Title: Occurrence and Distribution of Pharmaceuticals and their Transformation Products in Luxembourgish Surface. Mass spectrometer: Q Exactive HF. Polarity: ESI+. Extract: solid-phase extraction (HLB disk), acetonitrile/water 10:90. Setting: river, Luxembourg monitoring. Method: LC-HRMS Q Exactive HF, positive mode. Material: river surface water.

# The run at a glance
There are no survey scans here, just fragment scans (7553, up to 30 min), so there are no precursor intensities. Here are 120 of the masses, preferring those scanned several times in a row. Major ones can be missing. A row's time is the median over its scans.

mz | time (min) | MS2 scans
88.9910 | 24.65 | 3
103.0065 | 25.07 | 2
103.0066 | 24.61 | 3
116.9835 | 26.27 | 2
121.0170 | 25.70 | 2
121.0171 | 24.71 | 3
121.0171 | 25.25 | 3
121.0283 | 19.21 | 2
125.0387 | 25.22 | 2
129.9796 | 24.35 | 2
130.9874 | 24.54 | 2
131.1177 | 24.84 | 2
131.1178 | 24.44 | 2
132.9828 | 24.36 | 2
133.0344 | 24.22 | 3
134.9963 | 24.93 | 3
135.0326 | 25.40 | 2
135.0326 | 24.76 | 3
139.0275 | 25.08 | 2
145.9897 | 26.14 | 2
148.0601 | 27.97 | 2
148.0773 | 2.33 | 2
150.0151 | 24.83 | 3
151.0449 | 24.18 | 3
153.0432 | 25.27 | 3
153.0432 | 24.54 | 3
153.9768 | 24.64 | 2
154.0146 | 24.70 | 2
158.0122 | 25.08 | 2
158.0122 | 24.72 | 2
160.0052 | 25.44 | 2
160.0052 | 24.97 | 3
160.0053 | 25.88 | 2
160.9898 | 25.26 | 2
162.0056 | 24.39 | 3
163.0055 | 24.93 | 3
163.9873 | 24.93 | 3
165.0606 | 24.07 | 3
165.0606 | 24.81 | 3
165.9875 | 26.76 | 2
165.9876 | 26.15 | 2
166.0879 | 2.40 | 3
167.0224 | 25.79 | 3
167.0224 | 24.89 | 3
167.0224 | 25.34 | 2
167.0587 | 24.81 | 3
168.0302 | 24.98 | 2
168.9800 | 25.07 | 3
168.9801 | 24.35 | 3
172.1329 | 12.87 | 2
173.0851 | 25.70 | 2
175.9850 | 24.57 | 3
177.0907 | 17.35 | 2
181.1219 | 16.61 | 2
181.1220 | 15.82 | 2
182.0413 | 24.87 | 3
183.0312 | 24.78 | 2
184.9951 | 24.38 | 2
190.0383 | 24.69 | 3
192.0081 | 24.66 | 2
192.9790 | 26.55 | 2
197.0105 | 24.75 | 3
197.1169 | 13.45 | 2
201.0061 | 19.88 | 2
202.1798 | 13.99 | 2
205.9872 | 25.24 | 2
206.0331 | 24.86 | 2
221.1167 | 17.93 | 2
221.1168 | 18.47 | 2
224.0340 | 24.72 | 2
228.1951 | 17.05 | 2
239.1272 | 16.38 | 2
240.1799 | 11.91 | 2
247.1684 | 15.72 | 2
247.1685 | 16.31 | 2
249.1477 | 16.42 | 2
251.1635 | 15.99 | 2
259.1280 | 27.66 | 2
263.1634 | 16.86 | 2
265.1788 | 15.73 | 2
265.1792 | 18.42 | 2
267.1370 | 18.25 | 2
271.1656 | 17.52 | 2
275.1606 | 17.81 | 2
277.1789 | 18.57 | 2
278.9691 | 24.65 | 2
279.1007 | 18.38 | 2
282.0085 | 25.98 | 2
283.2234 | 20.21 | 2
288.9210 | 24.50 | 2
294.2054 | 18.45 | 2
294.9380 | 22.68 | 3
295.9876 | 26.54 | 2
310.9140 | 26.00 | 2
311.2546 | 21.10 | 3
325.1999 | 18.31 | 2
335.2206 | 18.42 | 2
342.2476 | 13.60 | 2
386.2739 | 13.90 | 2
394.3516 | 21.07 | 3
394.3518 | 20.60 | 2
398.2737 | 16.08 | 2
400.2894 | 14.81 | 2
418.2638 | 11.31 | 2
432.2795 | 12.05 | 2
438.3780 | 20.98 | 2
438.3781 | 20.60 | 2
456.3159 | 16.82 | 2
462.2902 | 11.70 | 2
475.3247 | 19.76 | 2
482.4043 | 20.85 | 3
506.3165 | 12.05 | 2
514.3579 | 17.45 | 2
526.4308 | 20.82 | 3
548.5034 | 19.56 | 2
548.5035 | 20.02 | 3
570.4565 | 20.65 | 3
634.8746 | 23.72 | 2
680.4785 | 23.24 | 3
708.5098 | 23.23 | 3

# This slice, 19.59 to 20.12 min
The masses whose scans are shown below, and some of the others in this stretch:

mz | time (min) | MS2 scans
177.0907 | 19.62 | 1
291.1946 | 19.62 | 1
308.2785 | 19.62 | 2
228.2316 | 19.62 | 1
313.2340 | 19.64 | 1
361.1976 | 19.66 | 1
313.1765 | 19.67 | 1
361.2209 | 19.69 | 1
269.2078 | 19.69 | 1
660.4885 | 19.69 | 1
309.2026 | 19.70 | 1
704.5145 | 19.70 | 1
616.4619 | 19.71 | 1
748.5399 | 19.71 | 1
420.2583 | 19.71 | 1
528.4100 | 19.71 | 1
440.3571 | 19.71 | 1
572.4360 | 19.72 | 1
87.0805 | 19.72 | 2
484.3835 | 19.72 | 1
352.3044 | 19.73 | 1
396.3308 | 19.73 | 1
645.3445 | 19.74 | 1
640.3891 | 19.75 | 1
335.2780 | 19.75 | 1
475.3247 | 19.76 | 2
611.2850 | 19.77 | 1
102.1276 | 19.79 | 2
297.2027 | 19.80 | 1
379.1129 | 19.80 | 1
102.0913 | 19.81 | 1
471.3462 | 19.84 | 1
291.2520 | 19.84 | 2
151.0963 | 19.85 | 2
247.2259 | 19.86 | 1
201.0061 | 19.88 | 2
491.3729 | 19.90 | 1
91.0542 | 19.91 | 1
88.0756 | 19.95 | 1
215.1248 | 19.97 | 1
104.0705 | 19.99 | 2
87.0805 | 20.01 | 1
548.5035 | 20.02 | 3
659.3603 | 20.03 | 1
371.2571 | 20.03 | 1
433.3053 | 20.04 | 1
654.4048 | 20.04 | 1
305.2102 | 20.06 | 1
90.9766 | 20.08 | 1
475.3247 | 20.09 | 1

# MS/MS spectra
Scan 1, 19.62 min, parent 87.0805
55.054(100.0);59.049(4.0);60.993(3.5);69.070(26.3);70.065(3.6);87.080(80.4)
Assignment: Likely formula C5H10O ([M+H]+, ion C5H11O+). Likely class: Organooxygen compounds.
Structure candidates for C5H10O [M+H]+, most likely first: Pentanal, CCCCC=O (6%); 2-Pentanone, CCCC(C)=O (5%); Isovaleraldehyde, CC(C)CC=O (5%); something else (84%)
Peaks: 55.054: C4H7+; 59.049: C3H7O+; 69.070: C5H9+; 87.080: precursor

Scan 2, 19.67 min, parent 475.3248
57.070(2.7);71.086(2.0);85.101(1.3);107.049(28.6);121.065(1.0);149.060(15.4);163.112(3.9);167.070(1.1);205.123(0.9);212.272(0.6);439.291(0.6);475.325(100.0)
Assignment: By mass alone: 71.086 C5H11+, 57.070 C4H9+. Formula candidates: C25H47O8+ 0.43. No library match.

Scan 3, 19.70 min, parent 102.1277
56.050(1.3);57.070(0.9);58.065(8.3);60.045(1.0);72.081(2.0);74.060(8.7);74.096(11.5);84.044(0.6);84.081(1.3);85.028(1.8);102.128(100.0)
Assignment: Tentatively Triethylamine, CCN(CC)CC (C6H15N, [M+H]+). Likely class: Organonitrogen compounds.
Structure candidates for C6H15N [M+H]+, most likely first: Triethylamine, CCN(CC)CC (56%); something else (44%)
Peaks: 57.070: C4H9+; 58.065: C3H8N+; 72.081: C4H10N+; 74.096: C4H12N+; 102.128: precursor

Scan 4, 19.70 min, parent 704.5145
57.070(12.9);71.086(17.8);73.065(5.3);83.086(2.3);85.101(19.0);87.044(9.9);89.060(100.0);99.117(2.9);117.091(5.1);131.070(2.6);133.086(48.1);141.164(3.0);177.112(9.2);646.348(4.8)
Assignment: [M+NH4]+ of C34H70O13; a weak lead is CCCCCCCCCCOCCOCCOCCOCCOCCOCCOCCOCCOCCOCCOCCOCCO or something close to it. Likely class: Organooxygen compounds.
Peaks: 57.070: C4H9+; 71.086: C5H11+; 73.065: C4H9O+; 85.101: C6H13+; 87.044: C4H7O2+; 89.060: C4H9O2+; 117.091: C6H13O2+; 133.086: C6H13O3+; 177.112: C8H17O4+

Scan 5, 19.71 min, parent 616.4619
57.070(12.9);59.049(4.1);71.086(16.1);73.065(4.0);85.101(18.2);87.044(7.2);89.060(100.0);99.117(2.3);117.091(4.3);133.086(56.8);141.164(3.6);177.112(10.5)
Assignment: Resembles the [M+NH4]+ spectrum of Polidocanol (CCCCCCCCCCCCOCCOCCOCCOCCOCCOCCOCCOCCOCCO, m/z 600.4681); the precursor differs by +O. 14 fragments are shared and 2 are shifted. So [M+NH4]+ of C30H62O11. Likely change: an extra oxygen (hydroxylated or oxidized form). Treat the relationship as a lead only.
Peaks: 57.070: C4H9+; 59.049: C3H7O+; 71.086: C5H11+; 73.065: C4H9O+; 85.101: C6H13+; 87.044: C4H7O2+; 89.060: C4H9O2+; 99.117: C7H15+; 117.091: C6H13O2+; 133.086: C6H13O3+; 177.112: C8H17O4+

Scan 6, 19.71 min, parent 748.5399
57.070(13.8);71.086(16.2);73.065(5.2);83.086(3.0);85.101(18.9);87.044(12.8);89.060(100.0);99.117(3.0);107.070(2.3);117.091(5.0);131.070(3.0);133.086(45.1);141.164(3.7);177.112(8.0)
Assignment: [M+NH4]+ of C36H74O14; a weak lead is CCCCCCCCCCOCCOCCOCCOCCOCCOCCOCCOCCOCCOCCOCCOCCOCCO or something close to it. Likely class: Organooxygen compounds.
Peaks: 57.070: C4H9+; 71.086: C5H11+; 73.065: C4H9O+; 85.101: C6H13+; 87.044: C4H7O2+; 89.060: C4H9O2+; 117.091: C6H13O2+; 133.086: C6H13O3+; 177.112: C8H17O4+

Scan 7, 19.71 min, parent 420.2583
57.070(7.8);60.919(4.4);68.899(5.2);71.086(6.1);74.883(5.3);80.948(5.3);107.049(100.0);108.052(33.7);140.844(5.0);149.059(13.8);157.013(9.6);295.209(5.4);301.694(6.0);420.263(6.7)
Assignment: Tentatively OCCOCCOCCOCCOCCOCCOCCOc1ccccc1 (C20H34O8, [M+NH4]+). Likely class: Phenol ethers. This scan alone may not settle the call.
Structure candidates for C20H34O8 [M+NH4]+, most likely first: OCCOCCOCCOCCOCCOCCOCCOc1ccccc1 (68%); something else (32%)
Peaks: 57.070: C4H9+; 71.086: C5H11+; 107.049: C7H7O+; 149.059: C9H9O2+; 157.013: C6H5O5+; 420.263: precursor

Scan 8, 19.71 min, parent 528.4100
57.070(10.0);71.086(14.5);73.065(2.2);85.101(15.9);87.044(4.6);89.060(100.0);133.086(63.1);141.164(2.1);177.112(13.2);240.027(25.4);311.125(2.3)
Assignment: [M+NH4]+ of C26H54O9; probably CCCCCCCCCCOCCOCCOCCOCCOCCOCCOCCOCCO or a near isomer. Likely class: Organooxygen compounds.
Peaks: 57.070: C4H9+; 71.086: C5H11+; 85.101: C6H13+; 87.044: C4H7O2+; 89.060: C4H9O2+; 133.086: C6H13O3+; 177.112: C8H17O4+

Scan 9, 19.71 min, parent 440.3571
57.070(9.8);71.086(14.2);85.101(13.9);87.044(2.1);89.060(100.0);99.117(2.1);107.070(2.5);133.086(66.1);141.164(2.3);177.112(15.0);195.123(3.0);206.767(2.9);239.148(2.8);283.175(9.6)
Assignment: [M+NH4]+ of C22H46O7; a weak lead is CCCCCCCCCCOCCOCCOCCOCCOCCOCCO or something close to it. Likely class: Organooxygen compounds.
Peaks: 57.070: C4H9+; 71.086: C5H11+; 85.101: C6H13+; 89.060: C4H9O2+; 133.086: C6H13O3+; 177.112: C8H17O4+; 283.175: C12H27O7+

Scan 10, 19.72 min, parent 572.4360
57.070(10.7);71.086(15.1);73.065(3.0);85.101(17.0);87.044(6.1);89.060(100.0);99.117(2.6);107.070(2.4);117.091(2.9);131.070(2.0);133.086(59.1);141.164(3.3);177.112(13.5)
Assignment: [M+NH4]+ of C28H58O10; a weak lead is CCCCCCCCCCOCCOCCOCCOCCOCCOCCOCCOCCOCCO or something close to it. Likely class: Organooxygen compounds.
Peaks: 57.070: C4H9+; 71.086: C5H11+; 85.101: C6H13+; 87.044: C4H7O2+; 89.060: C4H9O2+; 133.086: C6H13O3+; 177.112: C8H17O4+

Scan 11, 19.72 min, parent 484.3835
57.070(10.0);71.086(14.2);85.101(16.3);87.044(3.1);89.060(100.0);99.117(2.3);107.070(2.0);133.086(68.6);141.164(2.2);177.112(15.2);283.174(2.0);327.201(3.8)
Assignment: [M+NH4]+ of C24H50O8; a weak lead is CCCCCCCCCCOCCOCCOCCOCCOCCOCCOCCO or something close to it. Likely class: Organooxygen compounds.
Peaks: 57.070: C4H9+; 71.086: C5H11+; 85.101: C6H13+; 89.060: C4H9O2+; 133.086: C6H13O3+; 177.112: C8H17O4+

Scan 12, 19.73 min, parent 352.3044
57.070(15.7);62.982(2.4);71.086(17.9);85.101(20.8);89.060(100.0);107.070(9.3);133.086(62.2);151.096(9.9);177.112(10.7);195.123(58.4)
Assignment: [M+NH4]+ of C18H38O5; a weak lead is 2-[2-[2-(2-decoxyethoxy)ethoxy]ethoxy]ethanol, CCCCCCCCCCOCCOCCOCCOCCO or something close to it. Likely class: Organooxygen compounds.
Peaks: 57.070: C4H9+; 71.086: C5H11+; 85.101: C6H13+; 107.070: C4H11O3+; 151.096: C6H15O4+; 195.123: C8H19O5+

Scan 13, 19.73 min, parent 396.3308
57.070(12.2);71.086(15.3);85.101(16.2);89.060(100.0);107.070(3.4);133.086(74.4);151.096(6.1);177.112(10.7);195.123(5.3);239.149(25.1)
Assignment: [M+NH4]+ of C20H42O6; a weak lead is 2-[2-[2-[2-(2-decoxyethoxy)ethoxy]ethoxy]ethoxy]ethanol, CCCCCCCCCCOCCOCCOCCOCCOCCO or something close to it. Likely class: Organooxygen compounds.
Peaks: 57.070: C4H9+; 71.086: C5H11+; 85.101: C6H13+; 89.060: C4H9O2+; 133.086: C6H13O3+; 151.096: C6H15O4+; 177.112: C8H17O4+; 195.123: C8H19O5+; 239.149: C10H23O6+

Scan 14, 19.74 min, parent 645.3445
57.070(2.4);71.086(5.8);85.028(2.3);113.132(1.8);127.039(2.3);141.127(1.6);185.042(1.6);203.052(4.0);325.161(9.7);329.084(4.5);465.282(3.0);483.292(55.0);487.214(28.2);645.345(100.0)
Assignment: Likely formula C30H54O13 ([M+Na]+, ion C30H54NaO13+). Likely class: Saccharolipids.
Peaks: 57.070: C4H9+; 71.086: C5H11+; 85.028: C4H5O2+; 127.039: C6H7O3+; 203.052: C6H12NaO6+; 325.161: C15H26NaO6+; 329.084: C12H18NaO9+; 465.282: C24H42NaO7+; 483.292: C24H44NaO8+; 487.214: C21H36NaO11+; 645.345: precursor

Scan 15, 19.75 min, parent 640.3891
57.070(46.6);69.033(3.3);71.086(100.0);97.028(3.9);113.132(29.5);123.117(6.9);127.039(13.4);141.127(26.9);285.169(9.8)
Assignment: Elutes with scan 14, and together they fit one molecule, C30H54O13, as [M+Na]+ there and [M+NH4]+ here. That would make the ion C30H58NO13+.
Peaks: 57.070: C4H9+; 71.086: C5H11+; 113.132: C8H17+; 123.117: C9H15+; 127.039: C6H7O3+; 141.127: C9H17O+; 285.169: C15H25O5+

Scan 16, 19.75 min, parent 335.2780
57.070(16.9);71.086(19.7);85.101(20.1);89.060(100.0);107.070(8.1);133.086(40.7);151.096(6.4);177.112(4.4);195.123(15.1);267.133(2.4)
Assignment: Appears at about the same time as scan 12, and together they fit one molecule, C18H38O5, as [M+NH4]+ there and [M+H]+ here. [M+H]+ of C18H38O5; a weak lead is 2-[2-[2-(2-decoxyethoxy)ethoxy]ethoxy]ethanol, CCCCCCCCCCOCCOCCOCCOCCO or something close to it. Likely class: Organooxygen compounds.
Peaks: 57.070: C4H9+; 71.086: C5H11+; 85.101: C6H13+; 107.070: C4H11O3+; 151.096: C6H15O4+; 195.123: C8H19O5+

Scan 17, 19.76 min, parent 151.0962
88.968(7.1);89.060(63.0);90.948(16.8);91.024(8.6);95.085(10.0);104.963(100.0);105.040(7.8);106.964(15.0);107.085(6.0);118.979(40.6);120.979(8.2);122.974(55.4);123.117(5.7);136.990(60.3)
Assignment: Likely formula C6H14O4 ([M+H]+, ion C6H15O4+). Much of the strong signal is not assigned to this ion.

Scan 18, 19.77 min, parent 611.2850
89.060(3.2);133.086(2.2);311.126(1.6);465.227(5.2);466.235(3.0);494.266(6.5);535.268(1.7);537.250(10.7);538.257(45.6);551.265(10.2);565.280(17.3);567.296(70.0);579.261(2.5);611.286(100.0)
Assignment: Likely formula C35H38N4O6 ([M+H]+, ion C35H39N4O6+).
Structure candidates for C35H38N4O6 [M+H]+, most likely first: CCC1c2cc3[nH]c4c(c3C)C(=O)C(C(=O)O)c4c3nc(cc4[nH]c(cc(n2)C1C)c(C(C)=O)c4C)C(C)C3CCC(=O)OC (13%); C=Cc1c(C)c2cc3nc(c(CC(=O)O)c4[nH]c(c(C)c5nc(cc1[nH]2)C(C)=C5CC)c(C)c4C(=O)O)C(CCC(=O)O)C3C (7%); C=Cc1c(C)c2cc3nc(c(CC(=O)OC)c4nc(cc5[nH]c(cc1[nH]2)c(C)c5CC)C(C)=C4C(=O)O)C(CCC(=O)O)C3C (5%); C=CC1=C(C)c2cc3nc(c(CC(=O)O)c4[nH]c(cc5[nH]c(cc1n2)c(C)c5CC)c(C)c4C(=O)O)C(CCC(=O)O)C3CC (4%); CCC1=C(C)C2=NC1=CC1=NC(=C(CC(=O)O)C3=NC(=CC4=NC(=C2)C(CC)=C4C)C(C)C3CCC(=O)OC)C(C(=O)O)=C1C (in silico) (3%); something else (68%)
Peaks: 537.250: C32H33N4O4+; 538.257: C34H36NO5+; 551.265: C33H35N4O4+; 565.280: C34H37N4O4+; 567.296: C34H39N4O4+; 611.286: precursor

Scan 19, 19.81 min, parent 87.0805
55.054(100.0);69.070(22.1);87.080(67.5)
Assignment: Likely formula C5H10O ([M+H]+, ion C5H11O+). Likely class: Organooxygen compounds.
Structure candidates for C5H10O [M+H]+, most likely first: Pentanal, CCCCC=O (6%); 2-Pentanone, CCCC(C)=O (5%); Isovaleraldehyde, CC(C)CC=O (5%); something else (84%)
Peaks: 55.054: C4H7+; 69.070: C5H9+; 87.080: precursor

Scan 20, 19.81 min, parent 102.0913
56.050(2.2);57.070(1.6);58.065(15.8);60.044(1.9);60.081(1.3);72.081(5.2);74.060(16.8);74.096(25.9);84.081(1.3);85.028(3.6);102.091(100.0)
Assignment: Ion formula C5H12NO+; adduct and structure open.
Peaks: 56.050: C3H6N+; 57.070: C4H9+; 58.065: C3H8N+; 60.044: C2H6NO+; 60.081: C3H10N+; 72.081: C4H10N+; 74.060: C3H8NO+; 74.096: C4H12N+; 84.081: C5H10N+; 102.091: precursor

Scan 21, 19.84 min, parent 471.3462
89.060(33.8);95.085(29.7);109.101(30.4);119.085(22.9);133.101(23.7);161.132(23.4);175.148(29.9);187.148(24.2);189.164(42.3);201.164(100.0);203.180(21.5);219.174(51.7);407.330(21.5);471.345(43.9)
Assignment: Likely formula C30H46O4 ([M+H]+, ion C30H47O4+).
Structure candidates, most likely first: CC1(C)CCC2(C(=O)O)CCC3(C)C(=CCC4C5(C)CCC(=O)C(C)(CO)C5CCC43C)C2C1 as [M+H]+ (8%); C=C(C)C1CCC2(C(=O)O)CCC3(C)C(CCC4C5(C)CCC(=O)C(C)(C)C5C(O)CC43C)C12 as [M+H]+ (7%); Asiatic Acid, CC1CCC2(C(=O)O)CCC3(C)C(=CCC4C5(C)CC(O)C(O)C(C)(CO)C5CCC43C)C2C1C as [M+H-H2O]+ (3%); something else (82%)
Peaks: 95.085: C7H11+; 109.101: C8H13+; 119.085: C9H11+; 133.101: C10H13+; 161.132: C12H17+; 175.148: C13H19+; 187.148: C14H19+; 189.164: C14H21+; 201.164: C15H21+; 203.180: C15H23+; 219.174: C15H23O+; 407.330: C29H43O+; 471.345: precursor

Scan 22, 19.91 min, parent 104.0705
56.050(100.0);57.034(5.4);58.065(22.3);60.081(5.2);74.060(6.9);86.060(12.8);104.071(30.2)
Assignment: Ion formula C4H10NO2+; adduct and structure open.
Peaks: 56.050: C3H6N+; 57.034: C3H5O+; 58.065: C3H8N+; 60.081: C3H10N+; 74.060: C3H8NO+; 86.060: C4H8NO+; 104.071: precursor

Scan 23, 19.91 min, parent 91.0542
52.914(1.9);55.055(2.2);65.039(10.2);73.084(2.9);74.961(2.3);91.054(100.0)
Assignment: Ion formula C7H7+; adduct and structure open.
Peaks: 65.039: C5H5+; 91.054: precursor

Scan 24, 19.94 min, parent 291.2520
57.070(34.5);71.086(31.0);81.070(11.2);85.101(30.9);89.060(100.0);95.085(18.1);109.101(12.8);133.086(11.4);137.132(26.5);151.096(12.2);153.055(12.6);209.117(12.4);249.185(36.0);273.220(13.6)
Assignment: Likely formula C16H34O4 ([M+H]+, ion C16H35O4+). Likely class: Organooxygen compounds.
Structure candidates for C16H34O4 [M+H]+, most likely first: 2-[2-(2-decoxyethoxy)ethoxy]ethanol, CCCCCCCCCCOCCOCCOCCO (49%); something else (51%)
Peaks: 57.070: C4H9+; 71.086: C5H11+; 81.070: C6H9+; 85.101: C6H13+; 95.085: C7H11+; 109.101: C8H13+; 137.132: C10H17+; 151.096: C6H15O4+

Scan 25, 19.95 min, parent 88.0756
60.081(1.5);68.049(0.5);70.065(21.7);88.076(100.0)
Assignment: Likely formula C4H9NO ([M+H]+, ion C4H10NO+).
Structure candidates for C4H9NO [M+H]+, most likely first: Morpholine, C1COCCN1 (33%); 2-(1-Aziridinyl)ethanol, OCCN1CC1 (6%); something else (61%)
Peaks: 60.081: C3H10N+; 70.065: C4H8N+; 88.076: precursor

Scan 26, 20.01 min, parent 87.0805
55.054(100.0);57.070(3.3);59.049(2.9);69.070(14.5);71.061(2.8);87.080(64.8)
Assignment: Likely formula C5H10O ([M+H]+, ion C5H11O+). Likely class: Organooxygen compounds.
Structure candidates for C5H10O [M+H]+, most likely first: Pentanal, CCCCC=O (6%); 2-Pentanone, CCCC(C)=O (5%); Isovaleraldehyde, CC(C)CC=O (5%); something else (84%)
Peaks: 55.054: C4H7+; 69.070: C5H9+; 87.080: precursor

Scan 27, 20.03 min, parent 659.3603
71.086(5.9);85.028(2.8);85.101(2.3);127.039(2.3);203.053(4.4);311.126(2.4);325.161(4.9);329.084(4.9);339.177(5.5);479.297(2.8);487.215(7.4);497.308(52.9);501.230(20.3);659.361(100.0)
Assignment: Likely formula C31H56O13 ([M+Na]+, ion C31H56NaO13+). Likely class: Saccharolipids.
Peaks: 71.086: C5H11+; 85.028: C4H5O2+; 85.101: C6H13+; 127.039: C6H7O3+; 203.053: C6H12NaO6+; 329.084: C12H18NaO9+; 339.177: C16H28NaO6+; 479.297: C25H44NaO7+; 487.215: C21H36NaO11+; 497.308: C25H46NaO8+; 501.230: C22H38NaO11+; 659.361: precursor

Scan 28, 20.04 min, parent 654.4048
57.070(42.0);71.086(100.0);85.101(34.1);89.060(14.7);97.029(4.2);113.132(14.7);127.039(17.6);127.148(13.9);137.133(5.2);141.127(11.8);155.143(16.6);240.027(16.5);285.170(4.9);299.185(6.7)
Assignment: Appears at about the same time as scan 27, and the two masses fit one molecule, C31H56O13, as [M+Na]+ there and [M+NH4]+ here. That would make the ion C31H60NO13+.
Peaks: 57.070: C4H9+; 71.086: C5H11+; 85.101: C6H13+; 89.060: C4H9O2+; 97.029: C5H5O2+; 113.132: C8H17+; 127.039: C6H7O3+; 127.148: C9H19+; 137.133: C10H17+; 141.127: C9H17O+; 155.143: C10H19O+; 285.170: C15H25O5+; 299.185: C16H27O5+

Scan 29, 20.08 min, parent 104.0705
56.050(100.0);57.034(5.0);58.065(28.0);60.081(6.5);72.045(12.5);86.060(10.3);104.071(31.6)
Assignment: Ion formula C4H10NO2+; adduct and structure open.
Peaks: 56.050: C3H6N+; 57.034: C3H5O+; 58.065: C3H8N+; 60.081: C3H10N+; 72.045: C3H6NO+; 86.060: C4H8NO+; 104.071: precursor

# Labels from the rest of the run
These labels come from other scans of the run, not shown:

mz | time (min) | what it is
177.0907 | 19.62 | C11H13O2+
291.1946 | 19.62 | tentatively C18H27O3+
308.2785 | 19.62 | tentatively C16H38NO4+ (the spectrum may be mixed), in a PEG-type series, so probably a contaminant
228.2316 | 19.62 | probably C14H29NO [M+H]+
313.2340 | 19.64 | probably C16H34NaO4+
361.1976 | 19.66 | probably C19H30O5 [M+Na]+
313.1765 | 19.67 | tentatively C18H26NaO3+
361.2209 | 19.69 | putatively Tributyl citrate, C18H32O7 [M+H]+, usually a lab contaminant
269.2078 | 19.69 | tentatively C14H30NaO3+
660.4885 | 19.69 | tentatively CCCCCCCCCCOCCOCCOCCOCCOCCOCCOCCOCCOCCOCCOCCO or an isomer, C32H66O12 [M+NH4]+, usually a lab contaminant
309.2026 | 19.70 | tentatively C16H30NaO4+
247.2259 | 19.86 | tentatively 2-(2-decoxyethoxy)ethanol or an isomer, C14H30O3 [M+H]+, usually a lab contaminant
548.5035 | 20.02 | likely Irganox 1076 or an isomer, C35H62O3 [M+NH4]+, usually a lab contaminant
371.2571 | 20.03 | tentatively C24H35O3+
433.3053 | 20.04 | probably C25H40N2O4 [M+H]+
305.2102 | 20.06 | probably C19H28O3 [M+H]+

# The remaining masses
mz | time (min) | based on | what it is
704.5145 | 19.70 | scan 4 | tentatively CCCCCCCCCCOCCOCCOCCOCCOCCOCCOCCOCCOCCOCCOCCOCCO or an isomer, C34H70O13 [M+NH4]+, usually a lab contaminant
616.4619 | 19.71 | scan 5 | probably C30H62O11 [M+NH4]+, in a PEG-type series, so probably a contaminant
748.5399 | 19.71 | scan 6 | tentatively CCCCCCCCCCOCCOCCOCCOCCOCCOCCOCCOCCOCCOCCOCCOCCOCCO or an isomer, C36H74O14 [M+NH4]+, usually a lab contaminant
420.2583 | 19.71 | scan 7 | tentatively OCCOCCOCCOCCOCCOCCOCCOc1ccccc1, C20H34O8 [M+NH4]+, usually a lab contaminant
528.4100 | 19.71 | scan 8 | likely CCCCCCCCCCOCCOCCOCCOCCOCCOCCOCCOCCO or an isomer, C26H54O9 [M+NH4]+, usually a lab contaminant
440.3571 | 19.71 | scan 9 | tentatively CCCCCCCCCCOCCOCCOCCOCCOCCOCCO or an isomer, C22H46O7 [M+NH4]+, usually a lab contaminant
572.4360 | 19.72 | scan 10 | tentatively CCCCCCCCCCOCCOCCOCCOCCOCCOCCOCCOCCOCCO or an isomer, C28H58O10 [M+NH4]+, usually a lab contaminant
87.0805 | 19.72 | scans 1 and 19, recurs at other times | probably C5H10O [M+H]+ (perhaps background, or a peak's tail)
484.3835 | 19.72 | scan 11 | tentatively CCCCCCCCCCOCCOCCOCCOCCOCCOCCOCCO or an isomer, C24H50O8 [M+NH4]+, usually a lab contaminant
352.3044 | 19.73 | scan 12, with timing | probably [M+NH4]+ of the molecule that gives 335.2780 (C18H38O5), usually a lab contaminant
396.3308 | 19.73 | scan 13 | tentatively 2-[2-[2-[2-(2-decoxyethoxy)ethoxy]ethoxy]ethoxy]ethanol or an isomer, C20H42O6 [M+NH4]+, usually a lab contaminant
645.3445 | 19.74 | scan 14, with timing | probably [M+Na]+ of the molecule that gives 640.3891 (C30H54O13)
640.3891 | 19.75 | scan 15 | probably C30H54O13 [M+NH4]+
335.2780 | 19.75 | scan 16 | tentatively 2-[2-[2-(2-decoxyethoxy)ethoxy]ethoxy]ethanol or an isomer, C18H38O5 [M+H]+, usually a lab contaminant
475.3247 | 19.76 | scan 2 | not assigned
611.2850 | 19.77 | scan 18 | probably C35H38N4O6 [M+H]+
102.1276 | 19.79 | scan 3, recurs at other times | tentatively Triethylamine, C6H15N [M+H]+, usually a lab contaminant (perhaps background, or a peak's tail)
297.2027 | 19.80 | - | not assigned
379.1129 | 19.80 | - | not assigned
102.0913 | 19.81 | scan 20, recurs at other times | C5H12NO+ (perhaps background, or a peak's tail)
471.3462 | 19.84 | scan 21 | probably C30H46O4 [M+H]+
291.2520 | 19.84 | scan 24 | probably C16H34O4 [M+H]+
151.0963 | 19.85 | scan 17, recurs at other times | probably C6H14O4 [M+H]+ (the spectrum may be mixed) (perhaps background, or a peak's tail)
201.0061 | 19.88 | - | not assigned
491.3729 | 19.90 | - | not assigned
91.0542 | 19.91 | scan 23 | C7H7+
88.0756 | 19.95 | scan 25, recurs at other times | probably C4H9NO [M+H]+ (perhaps background, or a peak's tail)
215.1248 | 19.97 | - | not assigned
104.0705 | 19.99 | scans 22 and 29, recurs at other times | C4H10NO2+ (perhaps background, or a peak's tail)
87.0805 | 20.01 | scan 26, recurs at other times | probably C5H10O [M+H]+ (perhaps background, or a peak's tail)
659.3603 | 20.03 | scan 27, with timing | probably [M+Na]+ of the molecule that gives 654.4048 (C31H56O13)
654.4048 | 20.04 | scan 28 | probably C31H56O13 [M+NH4]+
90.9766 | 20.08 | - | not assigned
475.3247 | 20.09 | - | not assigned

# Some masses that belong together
- At 19.75 min, 2 masses probably come from one molecule, C30H54O13: 640.3891 [M+NH4]+ and 645.3445 [M+Na]+.
- At 19.75 min, 2 masses probably come from one molecule, tentatively 2-[2-[2-(2-decoxyethoxy)ethoxy]ethoxy]ethanol or an isomer (C18H38O5), usually a lab contaminant: 335.2780 [M+H]+ and 352.3044 [M+NH4]+.
- At 20.04 min, 2 masses probably come from one molecule, C31H56O13: 654.4048 [M+NH4]+ and 659.3603 [M+Na]+.